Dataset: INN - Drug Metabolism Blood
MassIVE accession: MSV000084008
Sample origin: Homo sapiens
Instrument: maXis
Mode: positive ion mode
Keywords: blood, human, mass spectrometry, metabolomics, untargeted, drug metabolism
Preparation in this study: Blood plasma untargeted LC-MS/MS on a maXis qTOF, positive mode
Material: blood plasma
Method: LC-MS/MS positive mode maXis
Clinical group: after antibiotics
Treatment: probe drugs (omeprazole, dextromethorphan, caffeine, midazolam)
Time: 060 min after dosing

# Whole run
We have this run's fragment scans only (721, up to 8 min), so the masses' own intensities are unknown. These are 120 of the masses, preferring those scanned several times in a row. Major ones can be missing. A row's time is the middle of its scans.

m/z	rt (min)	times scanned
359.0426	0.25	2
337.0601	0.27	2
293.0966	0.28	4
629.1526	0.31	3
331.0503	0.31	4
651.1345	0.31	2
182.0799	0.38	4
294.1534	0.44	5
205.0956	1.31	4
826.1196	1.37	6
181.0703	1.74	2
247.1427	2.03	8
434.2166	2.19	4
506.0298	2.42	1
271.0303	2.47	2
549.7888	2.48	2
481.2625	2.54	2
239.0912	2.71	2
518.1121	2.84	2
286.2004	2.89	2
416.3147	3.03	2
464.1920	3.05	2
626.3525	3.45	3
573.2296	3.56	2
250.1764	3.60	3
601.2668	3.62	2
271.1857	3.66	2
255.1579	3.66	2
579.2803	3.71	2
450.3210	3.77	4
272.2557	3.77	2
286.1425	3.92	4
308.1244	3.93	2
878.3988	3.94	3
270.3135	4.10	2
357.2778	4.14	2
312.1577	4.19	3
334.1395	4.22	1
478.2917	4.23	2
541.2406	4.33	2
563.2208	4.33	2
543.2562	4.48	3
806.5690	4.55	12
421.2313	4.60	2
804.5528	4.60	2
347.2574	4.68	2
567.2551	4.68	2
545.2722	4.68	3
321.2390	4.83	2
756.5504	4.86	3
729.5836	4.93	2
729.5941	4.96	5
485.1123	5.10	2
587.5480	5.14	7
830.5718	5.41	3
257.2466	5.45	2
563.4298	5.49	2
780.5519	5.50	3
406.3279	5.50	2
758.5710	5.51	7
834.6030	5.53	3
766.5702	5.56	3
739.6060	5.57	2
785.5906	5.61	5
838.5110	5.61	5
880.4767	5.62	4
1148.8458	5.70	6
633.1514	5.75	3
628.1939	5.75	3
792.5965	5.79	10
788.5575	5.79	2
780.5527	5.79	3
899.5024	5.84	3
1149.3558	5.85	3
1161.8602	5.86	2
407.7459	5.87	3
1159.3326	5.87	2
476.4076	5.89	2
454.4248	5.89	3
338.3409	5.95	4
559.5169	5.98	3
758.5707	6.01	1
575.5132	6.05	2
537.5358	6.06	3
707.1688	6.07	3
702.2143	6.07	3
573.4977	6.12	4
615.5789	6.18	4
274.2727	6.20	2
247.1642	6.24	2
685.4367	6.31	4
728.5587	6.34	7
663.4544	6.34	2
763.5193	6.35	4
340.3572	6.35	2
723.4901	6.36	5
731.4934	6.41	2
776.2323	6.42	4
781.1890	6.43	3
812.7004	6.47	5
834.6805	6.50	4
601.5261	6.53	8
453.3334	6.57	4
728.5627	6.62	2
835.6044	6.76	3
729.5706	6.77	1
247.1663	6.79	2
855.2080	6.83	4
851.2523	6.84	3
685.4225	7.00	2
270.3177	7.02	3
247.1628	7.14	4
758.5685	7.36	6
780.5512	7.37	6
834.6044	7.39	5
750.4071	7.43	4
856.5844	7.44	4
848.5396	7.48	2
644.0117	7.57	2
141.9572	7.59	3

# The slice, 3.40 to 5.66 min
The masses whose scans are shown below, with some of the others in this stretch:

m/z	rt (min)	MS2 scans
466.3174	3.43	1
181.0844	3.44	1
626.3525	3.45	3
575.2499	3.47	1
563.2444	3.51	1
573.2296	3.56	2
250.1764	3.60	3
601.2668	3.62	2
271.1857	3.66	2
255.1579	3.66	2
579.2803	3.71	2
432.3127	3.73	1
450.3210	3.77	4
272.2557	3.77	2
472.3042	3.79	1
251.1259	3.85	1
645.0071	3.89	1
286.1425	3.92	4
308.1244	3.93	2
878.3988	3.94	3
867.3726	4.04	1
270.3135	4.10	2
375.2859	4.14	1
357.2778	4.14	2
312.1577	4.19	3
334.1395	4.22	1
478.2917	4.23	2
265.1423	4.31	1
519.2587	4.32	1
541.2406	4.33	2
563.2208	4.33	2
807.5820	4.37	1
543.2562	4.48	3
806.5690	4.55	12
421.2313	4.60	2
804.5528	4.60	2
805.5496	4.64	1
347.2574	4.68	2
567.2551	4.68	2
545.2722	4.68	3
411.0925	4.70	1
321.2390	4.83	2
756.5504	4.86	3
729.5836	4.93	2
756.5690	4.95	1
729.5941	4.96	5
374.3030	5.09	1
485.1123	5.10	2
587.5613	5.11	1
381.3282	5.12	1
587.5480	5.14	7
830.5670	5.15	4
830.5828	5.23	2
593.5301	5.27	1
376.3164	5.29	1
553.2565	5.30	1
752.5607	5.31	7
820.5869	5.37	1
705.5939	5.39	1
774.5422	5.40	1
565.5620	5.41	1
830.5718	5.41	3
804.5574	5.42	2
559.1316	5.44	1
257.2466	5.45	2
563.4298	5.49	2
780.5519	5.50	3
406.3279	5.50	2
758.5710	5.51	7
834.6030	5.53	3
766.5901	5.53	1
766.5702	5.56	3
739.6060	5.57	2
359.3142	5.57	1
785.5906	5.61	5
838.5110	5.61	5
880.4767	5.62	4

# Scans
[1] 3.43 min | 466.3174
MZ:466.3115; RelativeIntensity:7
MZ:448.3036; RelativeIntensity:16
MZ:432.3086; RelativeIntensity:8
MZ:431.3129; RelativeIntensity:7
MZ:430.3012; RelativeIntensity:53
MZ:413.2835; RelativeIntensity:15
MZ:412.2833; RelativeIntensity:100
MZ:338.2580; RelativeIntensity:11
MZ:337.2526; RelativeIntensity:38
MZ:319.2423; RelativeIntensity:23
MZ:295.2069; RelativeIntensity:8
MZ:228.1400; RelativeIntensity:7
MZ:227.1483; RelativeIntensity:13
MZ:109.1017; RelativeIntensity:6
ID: Tentatively glycocholic acid, CC(CCC(=O)NCC(=O)O)C1CCC2C3C(O)CC4CC(O)CCC4(C)C3CC(O)C12C (C26H43NO6, [M+H]+).
Annotated peaks: 109.1017: C8H13+; 228.1400: C15H18NO+; 319.2423: C24H31+; 337.2526: C24H33O+; 412.2833: C26H38NO3+ (loss of 3 H2O); 448.3036: C26H42NO5+ (loss of H2O); 466.3115: C26H44NO6+ (precursor)
Ranked candidates for C26H43NO6 [M+H]+: glycocholic acid, CC(CCC(=O)NCC(=O)O)C1CCC2C3C(O)CC4CC(O)CCC4(C)C3CC(O)C12C 0.66; CC(CCC(=O)NCC(=O)O)C1CCC2C3(O)CCC4CC(O)CCC4(C)C3CC(O)C12C 0.04; something else 0.30

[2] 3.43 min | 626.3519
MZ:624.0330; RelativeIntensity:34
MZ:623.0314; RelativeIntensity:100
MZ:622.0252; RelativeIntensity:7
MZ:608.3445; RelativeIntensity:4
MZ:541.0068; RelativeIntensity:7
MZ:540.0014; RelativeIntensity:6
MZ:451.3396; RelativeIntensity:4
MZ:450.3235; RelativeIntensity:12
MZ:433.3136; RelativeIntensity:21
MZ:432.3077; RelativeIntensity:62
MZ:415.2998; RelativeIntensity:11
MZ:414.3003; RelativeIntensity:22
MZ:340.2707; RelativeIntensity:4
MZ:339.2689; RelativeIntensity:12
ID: C32H52NO11+; most likely C32H51NO11 as [M+H]+. No structure assigned. Class: Steroids and steroid derivatives.
Annotated peaks: 339.2689: C24H35O+; 414.3003: C26H40NO3+; 415.2998: C30H39O+; 450.3235: C26H44NO5+; 451.3396: C27H47O5+; 608.3445: C32H50NO10+ (loss of H2O)
Ranked candidates for C32H51NO11 [M+H]+: Glycochenodeoxycholic acid 3-glucuronide, CC(CCC(=O)NCC(=O)O)C1CCC2C3C(O)CC4CC(OC5OC(C(=O)O)C(O)C(O)C5O)CCC4(C)C3CCC12C 0.24; CC(CCC(=O)NCC(=O)O)C1CCC2C3CCC4CC(OC5OC(C(=O)O)C(O)C(O)C5O)CCC4(C)C3CC(O)C12C (in silico) 0.05; something else 0.71

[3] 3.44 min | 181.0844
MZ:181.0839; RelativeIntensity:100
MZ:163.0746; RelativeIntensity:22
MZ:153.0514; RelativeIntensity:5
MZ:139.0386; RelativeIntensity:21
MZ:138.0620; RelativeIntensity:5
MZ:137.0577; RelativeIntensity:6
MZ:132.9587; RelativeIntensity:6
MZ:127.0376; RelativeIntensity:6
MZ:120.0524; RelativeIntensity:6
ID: C10H13O3+; most likely C10H12O3 as [M+H]+. No structure assigned. A better scan would help confirm this.
Annotated peaks: 127.0376: C6H7O3+ (loss of C4H6); 139.0386: C7H7O3+ (loss of C3H6); 163.0746: C10H11O2+ (loss of H2O); 181.0839: C10H13O3+ (precursor)

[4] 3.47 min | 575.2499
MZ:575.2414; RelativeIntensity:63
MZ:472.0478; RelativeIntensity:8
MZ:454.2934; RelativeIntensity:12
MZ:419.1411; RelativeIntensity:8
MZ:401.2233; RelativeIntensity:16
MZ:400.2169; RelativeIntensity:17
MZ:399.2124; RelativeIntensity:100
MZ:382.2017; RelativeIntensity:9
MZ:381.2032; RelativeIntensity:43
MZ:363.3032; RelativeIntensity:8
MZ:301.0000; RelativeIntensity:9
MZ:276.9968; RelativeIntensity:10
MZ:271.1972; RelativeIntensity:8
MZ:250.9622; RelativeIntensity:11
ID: Ion formula probably C28H40NaO11+. A better scan would help confirm this.
Annotated peaks: 399.2124: C22H32NaO5+; 575.2414: C28H40NaO11+ (precursor)

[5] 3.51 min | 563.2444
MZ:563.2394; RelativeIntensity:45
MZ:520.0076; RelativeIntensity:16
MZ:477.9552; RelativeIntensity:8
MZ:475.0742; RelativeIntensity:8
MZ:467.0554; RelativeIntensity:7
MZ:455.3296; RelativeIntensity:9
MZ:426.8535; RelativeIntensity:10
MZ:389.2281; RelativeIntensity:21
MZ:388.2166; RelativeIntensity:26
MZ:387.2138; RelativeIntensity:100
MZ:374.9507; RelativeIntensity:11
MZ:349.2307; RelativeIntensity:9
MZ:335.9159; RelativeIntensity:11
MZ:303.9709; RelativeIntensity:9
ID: Composition C27H40NaO11+; not identified further. A better scan would help confirm this.
Annotated peaks: 387.2138: C21H32NaO5+

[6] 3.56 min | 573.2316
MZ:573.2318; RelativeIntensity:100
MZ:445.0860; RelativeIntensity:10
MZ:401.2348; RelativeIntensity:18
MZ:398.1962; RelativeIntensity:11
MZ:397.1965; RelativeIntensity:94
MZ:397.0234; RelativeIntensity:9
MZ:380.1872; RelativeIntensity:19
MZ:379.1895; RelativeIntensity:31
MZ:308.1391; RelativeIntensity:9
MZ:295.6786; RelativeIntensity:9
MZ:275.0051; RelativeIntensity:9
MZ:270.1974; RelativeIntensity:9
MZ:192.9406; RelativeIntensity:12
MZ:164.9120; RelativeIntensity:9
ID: Ion formula probably C28H38NaO11+.
Annotated peaks: 275.0051: C9H7O10+; 397.1965: C22H30NaO5+; 401.2348: C24H33O5+; 573.2318: C28H38NaO11+ (precursor)

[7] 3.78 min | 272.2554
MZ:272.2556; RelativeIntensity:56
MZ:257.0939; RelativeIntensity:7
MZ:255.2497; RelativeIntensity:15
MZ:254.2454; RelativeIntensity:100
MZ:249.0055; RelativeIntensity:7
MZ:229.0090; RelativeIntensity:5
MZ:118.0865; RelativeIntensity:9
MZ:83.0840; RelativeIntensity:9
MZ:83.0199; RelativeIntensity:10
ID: C16H34NO2+; most likely C16H33NO2 as [M+H]+. No structure assigned.
Annotated peaks: 83.0840: C6H11+; 118.0865: C5H12NO2+; 254.2454: C16H32NO+ (loss of H2O); 272.2556: C16H34NO2+ (precursor)

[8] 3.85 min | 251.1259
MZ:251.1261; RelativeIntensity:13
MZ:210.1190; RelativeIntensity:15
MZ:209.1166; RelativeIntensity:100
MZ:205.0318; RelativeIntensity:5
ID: Composition C14H19O4+; not identified further.
Annotated peaks: 209.1166: C12H17O3+ (loss of C2H2O); 251.1261: C14H19O4+ (precursor)
Ranked candidates: CCCCCc1oc(CCC(=O)O)c(C(=O)O)c1C as [M+H-H2O]+ 0.12; (7-methoxy-2,2-dimethyl-3,4-dihydrochromen-6-yl) acetate, COc1cc2c(cc1OC(C)=O)CCC(C)(C)O2 as [M+H]+ 0.10; something else 0.78

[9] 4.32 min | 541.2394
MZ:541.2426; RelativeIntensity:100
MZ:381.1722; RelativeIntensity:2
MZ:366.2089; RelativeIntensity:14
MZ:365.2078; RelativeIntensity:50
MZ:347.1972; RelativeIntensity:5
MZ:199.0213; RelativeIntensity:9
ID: C28H38NaO9+; most likely C28H38O9 as [M+Na]+. No structure assigned.
Annotated peaks: 199.0213: C6H8NaO6+; 365.2078: C22H30NaO3+; 381.1722: C23H25O5+; 541.2426: C28H38NaO9+ (precursor)

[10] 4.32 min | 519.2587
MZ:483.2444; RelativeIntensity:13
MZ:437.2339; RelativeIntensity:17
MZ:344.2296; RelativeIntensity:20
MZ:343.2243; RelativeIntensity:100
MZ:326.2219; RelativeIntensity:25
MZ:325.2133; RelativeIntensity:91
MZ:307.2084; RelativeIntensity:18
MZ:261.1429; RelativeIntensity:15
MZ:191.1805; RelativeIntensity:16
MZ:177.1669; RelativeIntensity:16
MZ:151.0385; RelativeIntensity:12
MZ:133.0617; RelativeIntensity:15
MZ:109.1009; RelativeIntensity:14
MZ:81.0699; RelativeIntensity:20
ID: Elutes with scan 9, and the two masses fit one molecule, C28H38O9, as [M+Na]+ there and [M+H]+ here. So this ion is probably C28H39O9+.
Annotated peaks: 81.0699: C6H9+; 109.1009: C8H13+; 151.0385: C8H7O3+; 191.1805: C14H23+; 325.2133: C22H29O2+; 343.2243: C22H31O3+; 437.2339: C27H33O5+

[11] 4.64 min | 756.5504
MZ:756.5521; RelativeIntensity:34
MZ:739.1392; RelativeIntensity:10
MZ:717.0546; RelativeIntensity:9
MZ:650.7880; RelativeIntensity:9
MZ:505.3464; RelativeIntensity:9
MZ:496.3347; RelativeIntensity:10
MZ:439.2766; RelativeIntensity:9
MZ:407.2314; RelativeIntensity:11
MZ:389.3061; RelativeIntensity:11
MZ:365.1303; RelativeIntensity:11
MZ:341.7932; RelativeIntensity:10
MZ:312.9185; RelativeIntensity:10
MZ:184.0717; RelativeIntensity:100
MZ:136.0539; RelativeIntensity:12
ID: phosphatidylcholine; PC 34:3; C42H78NO8P; [M+H]+.
Annotated peaks: 184.0717: C5H15NO4P+; 389.3061: C25H41O3+; 407.2314: C23H36O4P+; 496.3347: C24H51NO7P+; 756.5521: C42H79NO8P+ (precursor)

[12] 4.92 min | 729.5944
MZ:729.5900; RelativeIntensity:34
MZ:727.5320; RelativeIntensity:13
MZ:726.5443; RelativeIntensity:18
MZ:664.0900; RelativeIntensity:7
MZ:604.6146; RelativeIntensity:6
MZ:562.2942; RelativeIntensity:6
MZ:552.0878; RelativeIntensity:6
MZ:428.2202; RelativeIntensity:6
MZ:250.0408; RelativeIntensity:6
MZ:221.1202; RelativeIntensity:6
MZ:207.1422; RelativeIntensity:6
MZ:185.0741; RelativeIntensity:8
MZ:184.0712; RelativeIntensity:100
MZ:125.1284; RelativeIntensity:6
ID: Lipid: SM 36:2;O2 (C41H81N2O6P, [M+H]+). Only the total of carbons and double bonds is known.
Annotated peaks: 184.0712: C5H15NO4P+; 729.5900: C41H82N2O6P+ (precursor)

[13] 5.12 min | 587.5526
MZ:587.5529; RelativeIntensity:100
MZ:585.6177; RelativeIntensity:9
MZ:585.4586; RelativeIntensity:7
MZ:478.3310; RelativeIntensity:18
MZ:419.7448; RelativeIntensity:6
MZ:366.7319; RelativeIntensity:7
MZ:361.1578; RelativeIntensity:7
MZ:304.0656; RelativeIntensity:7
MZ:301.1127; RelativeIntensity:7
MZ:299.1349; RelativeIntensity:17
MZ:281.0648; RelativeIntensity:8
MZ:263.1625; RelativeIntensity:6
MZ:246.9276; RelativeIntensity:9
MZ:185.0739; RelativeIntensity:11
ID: Ion formula probably C36H72N2NaO2+. This ion alone may not settle the call.

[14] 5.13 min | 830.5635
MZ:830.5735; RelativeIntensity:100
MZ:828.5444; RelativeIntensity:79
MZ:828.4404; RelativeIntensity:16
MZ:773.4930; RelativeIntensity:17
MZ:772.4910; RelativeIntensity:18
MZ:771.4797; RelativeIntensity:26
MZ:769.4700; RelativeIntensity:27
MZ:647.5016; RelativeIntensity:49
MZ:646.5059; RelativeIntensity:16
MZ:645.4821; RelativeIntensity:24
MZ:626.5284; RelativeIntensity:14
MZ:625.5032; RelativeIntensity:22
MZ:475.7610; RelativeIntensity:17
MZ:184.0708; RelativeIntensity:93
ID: Ion formula probably C46H82NNaO8P+. A better scan would help confirm this.
Annotated peaks: 772.4910: C42H72NNaO8P+ (loss of C4H10); 830.5735: C46H82NNaO8P+ (precursor)

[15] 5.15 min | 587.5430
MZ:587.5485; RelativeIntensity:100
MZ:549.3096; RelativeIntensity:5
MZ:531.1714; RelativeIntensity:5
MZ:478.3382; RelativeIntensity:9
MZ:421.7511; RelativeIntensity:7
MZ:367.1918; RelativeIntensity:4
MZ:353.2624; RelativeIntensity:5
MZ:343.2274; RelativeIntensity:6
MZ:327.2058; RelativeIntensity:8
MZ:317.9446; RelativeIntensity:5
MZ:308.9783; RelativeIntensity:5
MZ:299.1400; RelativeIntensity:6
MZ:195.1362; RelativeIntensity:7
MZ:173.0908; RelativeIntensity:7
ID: Ion formula probably C36H72N2NaO2+. This ion alone may not settle the call.

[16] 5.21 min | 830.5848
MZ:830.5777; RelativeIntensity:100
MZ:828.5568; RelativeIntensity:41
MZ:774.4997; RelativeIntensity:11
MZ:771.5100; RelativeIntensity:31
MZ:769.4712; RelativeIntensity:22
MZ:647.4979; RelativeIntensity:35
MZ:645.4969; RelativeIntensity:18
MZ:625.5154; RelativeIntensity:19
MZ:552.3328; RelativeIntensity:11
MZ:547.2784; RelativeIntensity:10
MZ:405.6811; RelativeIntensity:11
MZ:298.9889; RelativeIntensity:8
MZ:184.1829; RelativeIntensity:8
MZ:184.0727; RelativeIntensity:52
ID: Neutral losses: C3H9N to 771.5100.

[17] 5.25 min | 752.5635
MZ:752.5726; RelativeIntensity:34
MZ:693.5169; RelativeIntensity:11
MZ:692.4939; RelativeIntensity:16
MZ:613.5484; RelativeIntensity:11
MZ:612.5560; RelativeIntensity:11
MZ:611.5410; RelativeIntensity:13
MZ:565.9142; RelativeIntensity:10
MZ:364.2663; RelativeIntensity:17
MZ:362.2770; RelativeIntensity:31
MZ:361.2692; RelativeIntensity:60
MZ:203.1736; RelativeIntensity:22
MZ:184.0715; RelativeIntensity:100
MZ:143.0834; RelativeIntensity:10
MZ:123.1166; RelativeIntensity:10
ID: Ion formula probably C43H79NO7P+.
Annotated peaks: 123.1166: C9H15+; 184.0715: C5H15NO4P+; 611.5410: C41H71O3+; 692.4939: C40H71NO6P+ (loss of C3H8O); 693.5169: C41H74O6P+ (loss of C2H5NO)

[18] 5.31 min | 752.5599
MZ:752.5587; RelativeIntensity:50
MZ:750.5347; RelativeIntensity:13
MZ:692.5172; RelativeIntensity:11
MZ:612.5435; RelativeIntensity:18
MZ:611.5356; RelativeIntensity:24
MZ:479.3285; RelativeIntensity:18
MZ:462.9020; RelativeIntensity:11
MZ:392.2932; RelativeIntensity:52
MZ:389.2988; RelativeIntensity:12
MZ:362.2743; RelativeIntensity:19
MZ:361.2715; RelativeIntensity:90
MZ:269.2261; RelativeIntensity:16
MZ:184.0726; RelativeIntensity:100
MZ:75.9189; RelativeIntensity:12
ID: Ion formula probably C43H79NO7P+.
Annotated peaks: 184.0726: C5H15NO4P+; 269.2261: C20H29+; 361.2715: C23H37O3+; 479.3285: C28H48O4P+; 612.5435: C37H75NO3P+; 752.5587: C43H79NO7P+ (precursor)

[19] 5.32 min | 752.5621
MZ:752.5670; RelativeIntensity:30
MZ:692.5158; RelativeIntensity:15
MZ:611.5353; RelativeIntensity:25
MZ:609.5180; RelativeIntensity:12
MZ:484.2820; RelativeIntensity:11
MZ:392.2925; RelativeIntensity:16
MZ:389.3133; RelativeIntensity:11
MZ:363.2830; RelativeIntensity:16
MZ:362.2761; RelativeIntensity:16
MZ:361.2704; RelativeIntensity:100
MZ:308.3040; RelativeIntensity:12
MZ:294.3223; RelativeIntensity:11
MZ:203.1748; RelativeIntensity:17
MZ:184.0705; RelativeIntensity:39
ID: Ion formula probably C43H79NO7P+.
Annotated peaks: 361.2704: C23H37O3+; 484.2820: C25H43NO6P+; 752.5670: C43H79NO7P+ (precursor)

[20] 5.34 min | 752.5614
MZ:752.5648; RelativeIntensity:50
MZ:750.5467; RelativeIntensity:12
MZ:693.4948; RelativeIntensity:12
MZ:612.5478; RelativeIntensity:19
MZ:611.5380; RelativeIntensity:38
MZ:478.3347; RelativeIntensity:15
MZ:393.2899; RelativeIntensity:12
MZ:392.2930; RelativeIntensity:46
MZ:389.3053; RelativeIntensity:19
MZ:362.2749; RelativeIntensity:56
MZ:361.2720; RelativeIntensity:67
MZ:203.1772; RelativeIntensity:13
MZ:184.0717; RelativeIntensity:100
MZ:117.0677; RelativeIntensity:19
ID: Ion formula probably C43H79NO7P+.
Annotated peaks: 184.0717: C5H15NO4P+; 203.1772: C15H23+; 361.2720: C23H37O3+; 389.3053: C25H41O3+; 478.3347: C24H49NO6P+; 611.5380: C41H71O3+; 612.5478: C37H75NO3P+; 752.5648: C43H79NO7P+ (precursor)

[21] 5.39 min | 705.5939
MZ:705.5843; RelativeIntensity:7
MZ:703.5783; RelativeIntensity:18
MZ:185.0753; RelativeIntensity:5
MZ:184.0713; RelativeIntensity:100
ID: Fragments are those of a sphingomyelin. Mass fits SM 34:0;O2, C39H81N2O6P, as [M+H]+.
Annotated peaks: 184.0713: C5H15NO4P+

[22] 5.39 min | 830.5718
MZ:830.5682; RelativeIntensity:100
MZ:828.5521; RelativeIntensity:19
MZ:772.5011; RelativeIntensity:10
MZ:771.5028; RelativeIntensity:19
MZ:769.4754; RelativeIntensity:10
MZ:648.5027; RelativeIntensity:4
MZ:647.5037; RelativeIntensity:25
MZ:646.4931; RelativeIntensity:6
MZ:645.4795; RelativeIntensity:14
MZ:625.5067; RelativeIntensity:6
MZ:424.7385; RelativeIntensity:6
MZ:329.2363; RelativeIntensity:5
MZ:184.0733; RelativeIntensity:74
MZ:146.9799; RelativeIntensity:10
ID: Composition C46H82NNaO8P+; not identified further. A better scan would help confirm this.
Annotated peaks: 771.5028: C43H73NaO8P+ (loss of C3H9N); 830.5682: C46H82NNaO8P+ (precursor)

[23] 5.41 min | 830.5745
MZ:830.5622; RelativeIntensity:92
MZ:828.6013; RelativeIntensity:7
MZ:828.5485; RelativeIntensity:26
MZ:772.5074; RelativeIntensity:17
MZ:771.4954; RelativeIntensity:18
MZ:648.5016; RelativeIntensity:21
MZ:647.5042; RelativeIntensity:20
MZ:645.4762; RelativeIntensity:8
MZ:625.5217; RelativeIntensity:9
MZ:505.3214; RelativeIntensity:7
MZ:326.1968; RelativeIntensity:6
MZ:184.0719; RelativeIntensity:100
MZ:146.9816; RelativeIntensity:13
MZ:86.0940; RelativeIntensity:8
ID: Composition C46H82NNaO8P+; not identified further. Class: Glycerophospholipids. A better scan would help confirm this.
Annotated peaks: 146.9816: C2H5NaO4P+; 771.4954: C43H73NaO8P+ (loss of C3H9N); 830.5622: C46H82NNaO8P+ (precursor)

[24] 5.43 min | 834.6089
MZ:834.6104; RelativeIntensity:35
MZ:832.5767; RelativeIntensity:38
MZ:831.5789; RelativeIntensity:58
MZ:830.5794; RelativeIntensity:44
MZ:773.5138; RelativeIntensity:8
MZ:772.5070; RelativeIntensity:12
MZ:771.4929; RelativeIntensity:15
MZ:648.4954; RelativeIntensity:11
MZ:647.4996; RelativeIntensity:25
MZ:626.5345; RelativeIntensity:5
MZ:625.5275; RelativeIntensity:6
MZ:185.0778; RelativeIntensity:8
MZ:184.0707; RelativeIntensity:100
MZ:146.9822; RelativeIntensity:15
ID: Composition C48H85NO8P+; not identified further. A better scan would help confirm this.

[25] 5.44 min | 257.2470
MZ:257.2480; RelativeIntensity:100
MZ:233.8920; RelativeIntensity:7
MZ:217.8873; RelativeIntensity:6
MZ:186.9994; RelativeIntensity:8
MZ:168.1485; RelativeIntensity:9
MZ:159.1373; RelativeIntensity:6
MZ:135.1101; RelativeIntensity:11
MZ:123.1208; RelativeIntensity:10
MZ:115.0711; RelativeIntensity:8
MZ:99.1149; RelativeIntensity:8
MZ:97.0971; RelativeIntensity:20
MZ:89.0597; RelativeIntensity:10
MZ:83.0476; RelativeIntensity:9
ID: Composition C16H33O2+; not identified further. A better scan would help confirm this.

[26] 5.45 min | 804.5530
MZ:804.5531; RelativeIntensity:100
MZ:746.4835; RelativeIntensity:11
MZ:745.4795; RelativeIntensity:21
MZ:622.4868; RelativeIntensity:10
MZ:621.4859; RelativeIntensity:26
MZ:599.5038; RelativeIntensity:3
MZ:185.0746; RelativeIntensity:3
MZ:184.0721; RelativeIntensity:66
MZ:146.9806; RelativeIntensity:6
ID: Composition C44H80NNaO8P+; not identified further. Class: Glycerophospholipids.
Annotated peaks: 146.9806: C2H5NaO4P+; 745.4795: C41H71NaO8P+ (loss of C3H9N); 804.5531: C44H80NNaO8P+ (precursor)

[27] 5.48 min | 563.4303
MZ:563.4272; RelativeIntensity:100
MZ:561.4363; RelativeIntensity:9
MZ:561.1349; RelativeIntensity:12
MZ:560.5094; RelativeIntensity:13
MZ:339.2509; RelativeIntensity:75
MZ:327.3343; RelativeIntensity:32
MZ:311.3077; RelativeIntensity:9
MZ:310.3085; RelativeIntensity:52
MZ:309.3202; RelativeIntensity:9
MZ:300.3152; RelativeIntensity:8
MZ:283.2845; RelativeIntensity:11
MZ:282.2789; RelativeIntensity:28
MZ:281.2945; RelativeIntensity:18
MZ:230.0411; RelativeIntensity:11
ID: Ion formula probably C32H60NaO6+. A better scan would help confirm this.

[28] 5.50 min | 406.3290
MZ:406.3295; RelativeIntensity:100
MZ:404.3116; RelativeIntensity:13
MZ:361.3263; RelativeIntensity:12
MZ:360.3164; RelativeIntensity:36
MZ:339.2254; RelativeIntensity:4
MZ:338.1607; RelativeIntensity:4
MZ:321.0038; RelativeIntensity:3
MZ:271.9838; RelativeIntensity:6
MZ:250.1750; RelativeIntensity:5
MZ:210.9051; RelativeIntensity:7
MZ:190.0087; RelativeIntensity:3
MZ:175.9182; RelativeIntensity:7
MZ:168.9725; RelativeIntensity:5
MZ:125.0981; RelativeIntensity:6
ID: Ion formula probably C25H44NO3+. A better scan would help confirm this.

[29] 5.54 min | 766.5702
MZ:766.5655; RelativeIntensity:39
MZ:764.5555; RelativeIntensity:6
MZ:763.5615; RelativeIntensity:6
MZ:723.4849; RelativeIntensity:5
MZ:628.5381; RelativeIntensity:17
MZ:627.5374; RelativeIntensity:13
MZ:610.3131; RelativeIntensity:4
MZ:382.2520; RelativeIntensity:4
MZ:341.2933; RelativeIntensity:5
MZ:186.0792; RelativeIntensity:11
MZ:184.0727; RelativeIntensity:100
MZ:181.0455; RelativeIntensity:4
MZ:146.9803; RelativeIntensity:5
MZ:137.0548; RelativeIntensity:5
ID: Ion formula probably C44H81NO7P+.
Annotated peaks: 184.0727: C5H15NO4P+; 627.5374: C41H71O4+; 628.5381: C37H75NO4P+; 766.5655: C44H81NO7P+ (precursor)

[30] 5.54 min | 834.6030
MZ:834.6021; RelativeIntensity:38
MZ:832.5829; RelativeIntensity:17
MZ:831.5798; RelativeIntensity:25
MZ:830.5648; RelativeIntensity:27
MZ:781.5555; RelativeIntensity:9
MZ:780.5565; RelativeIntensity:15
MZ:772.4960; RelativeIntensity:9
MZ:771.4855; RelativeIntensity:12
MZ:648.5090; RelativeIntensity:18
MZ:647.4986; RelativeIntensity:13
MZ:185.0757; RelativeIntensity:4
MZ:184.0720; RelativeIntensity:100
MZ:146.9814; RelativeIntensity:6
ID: Probably PC 40:6, C48H84NO8P, as [M+H]+.
Annotated peaks: 184.0720: C5H15NO4P+; 647.4986: C36H72O7P+; 648.5090: C39H71NO4P+; 780.5565: C44H79NO8P+ (loss of C4H6); 781.5555: C48H78O6P+ (loss of 2 H2O + NH3); 834.6021: C48H85NO8P+ (precursor)

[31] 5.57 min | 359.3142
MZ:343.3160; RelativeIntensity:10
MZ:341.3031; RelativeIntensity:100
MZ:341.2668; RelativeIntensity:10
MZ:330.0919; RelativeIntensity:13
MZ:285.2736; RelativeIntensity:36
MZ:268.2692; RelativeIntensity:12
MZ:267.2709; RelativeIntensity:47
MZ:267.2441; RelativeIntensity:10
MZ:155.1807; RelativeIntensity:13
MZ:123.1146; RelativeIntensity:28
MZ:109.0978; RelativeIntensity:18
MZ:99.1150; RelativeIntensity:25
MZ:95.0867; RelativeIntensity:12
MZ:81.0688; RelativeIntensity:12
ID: Tentatively the lipid MG 18:0 (C21H42O4, [M+H]+).
Annotated peaks: 81.0688: C6H9+; 95.0867: C7H11+; 99.1150: C7H15+; 155.1807: C11H23+; 267.2709: C18H35O+ (loss of C3H8O3); 341.3031: C21H41O3+ (loss of H2O)

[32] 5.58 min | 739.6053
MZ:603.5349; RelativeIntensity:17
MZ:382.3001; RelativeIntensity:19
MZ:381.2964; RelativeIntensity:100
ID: Elutes with scan 31, and together they fit one molecule, C21H42O4, as [M+H]+ there and [2M+Na]+ here. That would make the ion C42H84NaO8+.

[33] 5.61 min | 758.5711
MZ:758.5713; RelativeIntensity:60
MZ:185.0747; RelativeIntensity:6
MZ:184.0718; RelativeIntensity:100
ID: Tentatively the lipid PC 34:2 (C42H80NO8P, [M+H]+).
Annotated peaks: 184.0718: C5H15NO4P+; 758.5713: C42H81NO8P+ (precursor)

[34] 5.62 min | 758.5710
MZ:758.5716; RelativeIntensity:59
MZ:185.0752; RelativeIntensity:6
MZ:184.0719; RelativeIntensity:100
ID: Tentatively the lipid PC 34:2 (C42H80NO8P, [M+H]+).
Annotated peaks: 184.0719: C5H15NO4P+; 758.5716: C42H81NO8P+ (precursor)

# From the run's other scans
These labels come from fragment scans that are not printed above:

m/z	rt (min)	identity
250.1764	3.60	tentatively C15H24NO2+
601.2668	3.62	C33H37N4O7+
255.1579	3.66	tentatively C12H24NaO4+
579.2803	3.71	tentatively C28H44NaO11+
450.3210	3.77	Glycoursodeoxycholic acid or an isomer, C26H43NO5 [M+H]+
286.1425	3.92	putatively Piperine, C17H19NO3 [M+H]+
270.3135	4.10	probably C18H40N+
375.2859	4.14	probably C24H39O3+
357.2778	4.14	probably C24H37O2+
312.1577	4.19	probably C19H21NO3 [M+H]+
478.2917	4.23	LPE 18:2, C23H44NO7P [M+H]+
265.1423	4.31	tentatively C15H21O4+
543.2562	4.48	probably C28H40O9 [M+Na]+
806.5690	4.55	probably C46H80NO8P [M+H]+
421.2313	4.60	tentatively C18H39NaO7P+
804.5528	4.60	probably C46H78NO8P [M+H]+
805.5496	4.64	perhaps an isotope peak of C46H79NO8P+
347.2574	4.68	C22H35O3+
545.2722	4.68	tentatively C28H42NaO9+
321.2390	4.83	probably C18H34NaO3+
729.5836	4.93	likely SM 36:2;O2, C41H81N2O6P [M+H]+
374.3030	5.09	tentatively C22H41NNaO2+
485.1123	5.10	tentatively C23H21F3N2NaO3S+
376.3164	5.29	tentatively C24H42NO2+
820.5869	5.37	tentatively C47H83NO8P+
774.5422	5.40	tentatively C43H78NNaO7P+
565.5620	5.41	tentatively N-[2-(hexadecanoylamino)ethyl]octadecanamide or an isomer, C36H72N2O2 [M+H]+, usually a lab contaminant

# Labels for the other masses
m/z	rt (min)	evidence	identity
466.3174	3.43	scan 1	tentatively glycocholic acid, C26H43NO6 [M+H]+
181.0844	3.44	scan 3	probably C10H12O3 [M+H]+
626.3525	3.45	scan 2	probably C32H51NO11 [M+H]+
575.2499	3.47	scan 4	tentatively C28H40NaO11+
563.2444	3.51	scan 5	probably C27H40NaO11+
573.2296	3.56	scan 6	tentatively C28H38NaO11+
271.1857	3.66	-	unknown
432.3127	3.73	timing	probably [M+H-H2O]+ of the molecule that gives 450.3210 (Glycoursodeoxycholic acid or an isomer)
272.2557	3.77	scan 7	probably C16H33NO2 [M+H]+
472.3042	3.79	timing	probably [M+Na]+ of the molecule that gives 450.3210 (Glycoursodeoxycholic acid or an isomer)
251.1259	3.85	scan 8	C14H19O4+
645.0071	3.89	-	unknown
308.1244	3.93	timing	probably [M+Na]+ of the molecule that gives 286.1425 (putatively Piperine)
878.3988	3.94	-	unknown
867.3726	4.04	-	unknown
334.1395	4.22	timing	probably [M+Na]+ of the molecule that gives 312.1577 (C19H21NO3)
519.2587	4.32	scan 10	probably C28H38O9 [M+H]+
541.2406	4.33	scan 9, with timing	probably [M+Na]+ of the molecule that gives 519.2587 (C28H38O9)
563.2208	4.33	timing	probably [M+2Na-H]+ of the molecule that gives 519.2587 (C28H38O9)
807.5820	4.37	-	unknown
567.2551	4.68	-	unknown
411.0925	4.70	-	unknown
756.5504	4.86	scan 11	PC 34:3, C42H78NO8P [M+H]+
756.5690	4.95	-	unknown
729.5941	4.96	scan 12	SM 36:2;O2, C41H81N2O6P [M+H]+
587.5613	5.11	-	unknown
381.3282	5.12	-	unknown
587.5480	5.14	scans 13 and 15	tentatively C36H72N2NaO2+
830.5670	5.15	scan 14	tentatively C46H82NNaO8P+
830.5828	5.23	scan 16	unknown
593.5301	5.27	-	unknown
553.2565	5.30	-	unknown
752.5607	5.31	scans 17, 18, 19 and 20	tentatively C43H79NO7P+
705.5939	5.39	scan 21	SM 34:0;O2, C39H81N2O6P [M+H]+
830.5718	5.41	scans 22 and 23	probably C46H82NNaO8P+
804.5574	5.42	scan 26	C44H80NNaO8P+
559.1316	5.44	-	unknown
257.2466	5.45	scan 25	probably C16H33O2+
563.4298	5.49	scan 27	tentatively C32H60NaO6+
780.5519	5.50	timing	probably [M+Na]+ of the molecule that gives 758.5710 (tentatively PC 34:2)
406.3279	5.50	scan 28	tentatively C25H44NO3+
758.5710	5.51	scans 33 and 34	tentatively PC 34:2, C42H80NO8P [M+H]+
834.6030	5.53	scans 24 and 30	likely PC 40:6, C48H84NO8P [M+H]+
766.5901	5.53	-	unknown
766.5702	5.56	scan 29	tentatively C44H81NO7P+
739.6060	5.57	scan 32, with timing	probably [2M+Na]+ of the molecule that gives 359.3142 (tentatively MG 18:0)
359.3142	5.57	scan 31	tentatively MG 18:0, C21H42O4 [M+H]+
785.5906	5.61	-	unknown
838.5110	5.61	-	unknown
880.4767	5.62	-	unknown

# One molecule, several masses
- At 3.77 min, 3 masses probably come from one molecule, Glycoursodeoxycholic acid or an isomer (C26H43NO5): 450.3210 [M+H]+, 472.3042 [M+Na]+ and 432.3127 [M+H-H2O]+.
- At 3.92 min, 2 masses probably come from one molecule, putatively Piperine (C17H19NO3): 286.1425 [M+H]+ and 308.1244 [M+Na]+.
- At 4.19 min, 2 masses probably come from one molecule, C19H21NO3: 312.1577 [M+H]+ and 334.1395 [M+Na]+.
- At 4.32 min, 3 masses probably come from one molecule, C28H38O9: 519.2587 [M+H]+, 541.2406 [M+Na]+ and 563.2208 [M+2Na-H]+.
- At 5.51 min, 2 masses probably come from one molecule, tentatively PC 34:2 (C42H80NO8P): 758.5710 [M+H]+ and 780.5519 [M+Na]+.
- At 5.57 min, 2 masses probably come from one molecule, tentatively MG 18:0 (C21H42O4): 359.3142 [M+H]+ and 739.6060 [2M+Na]+.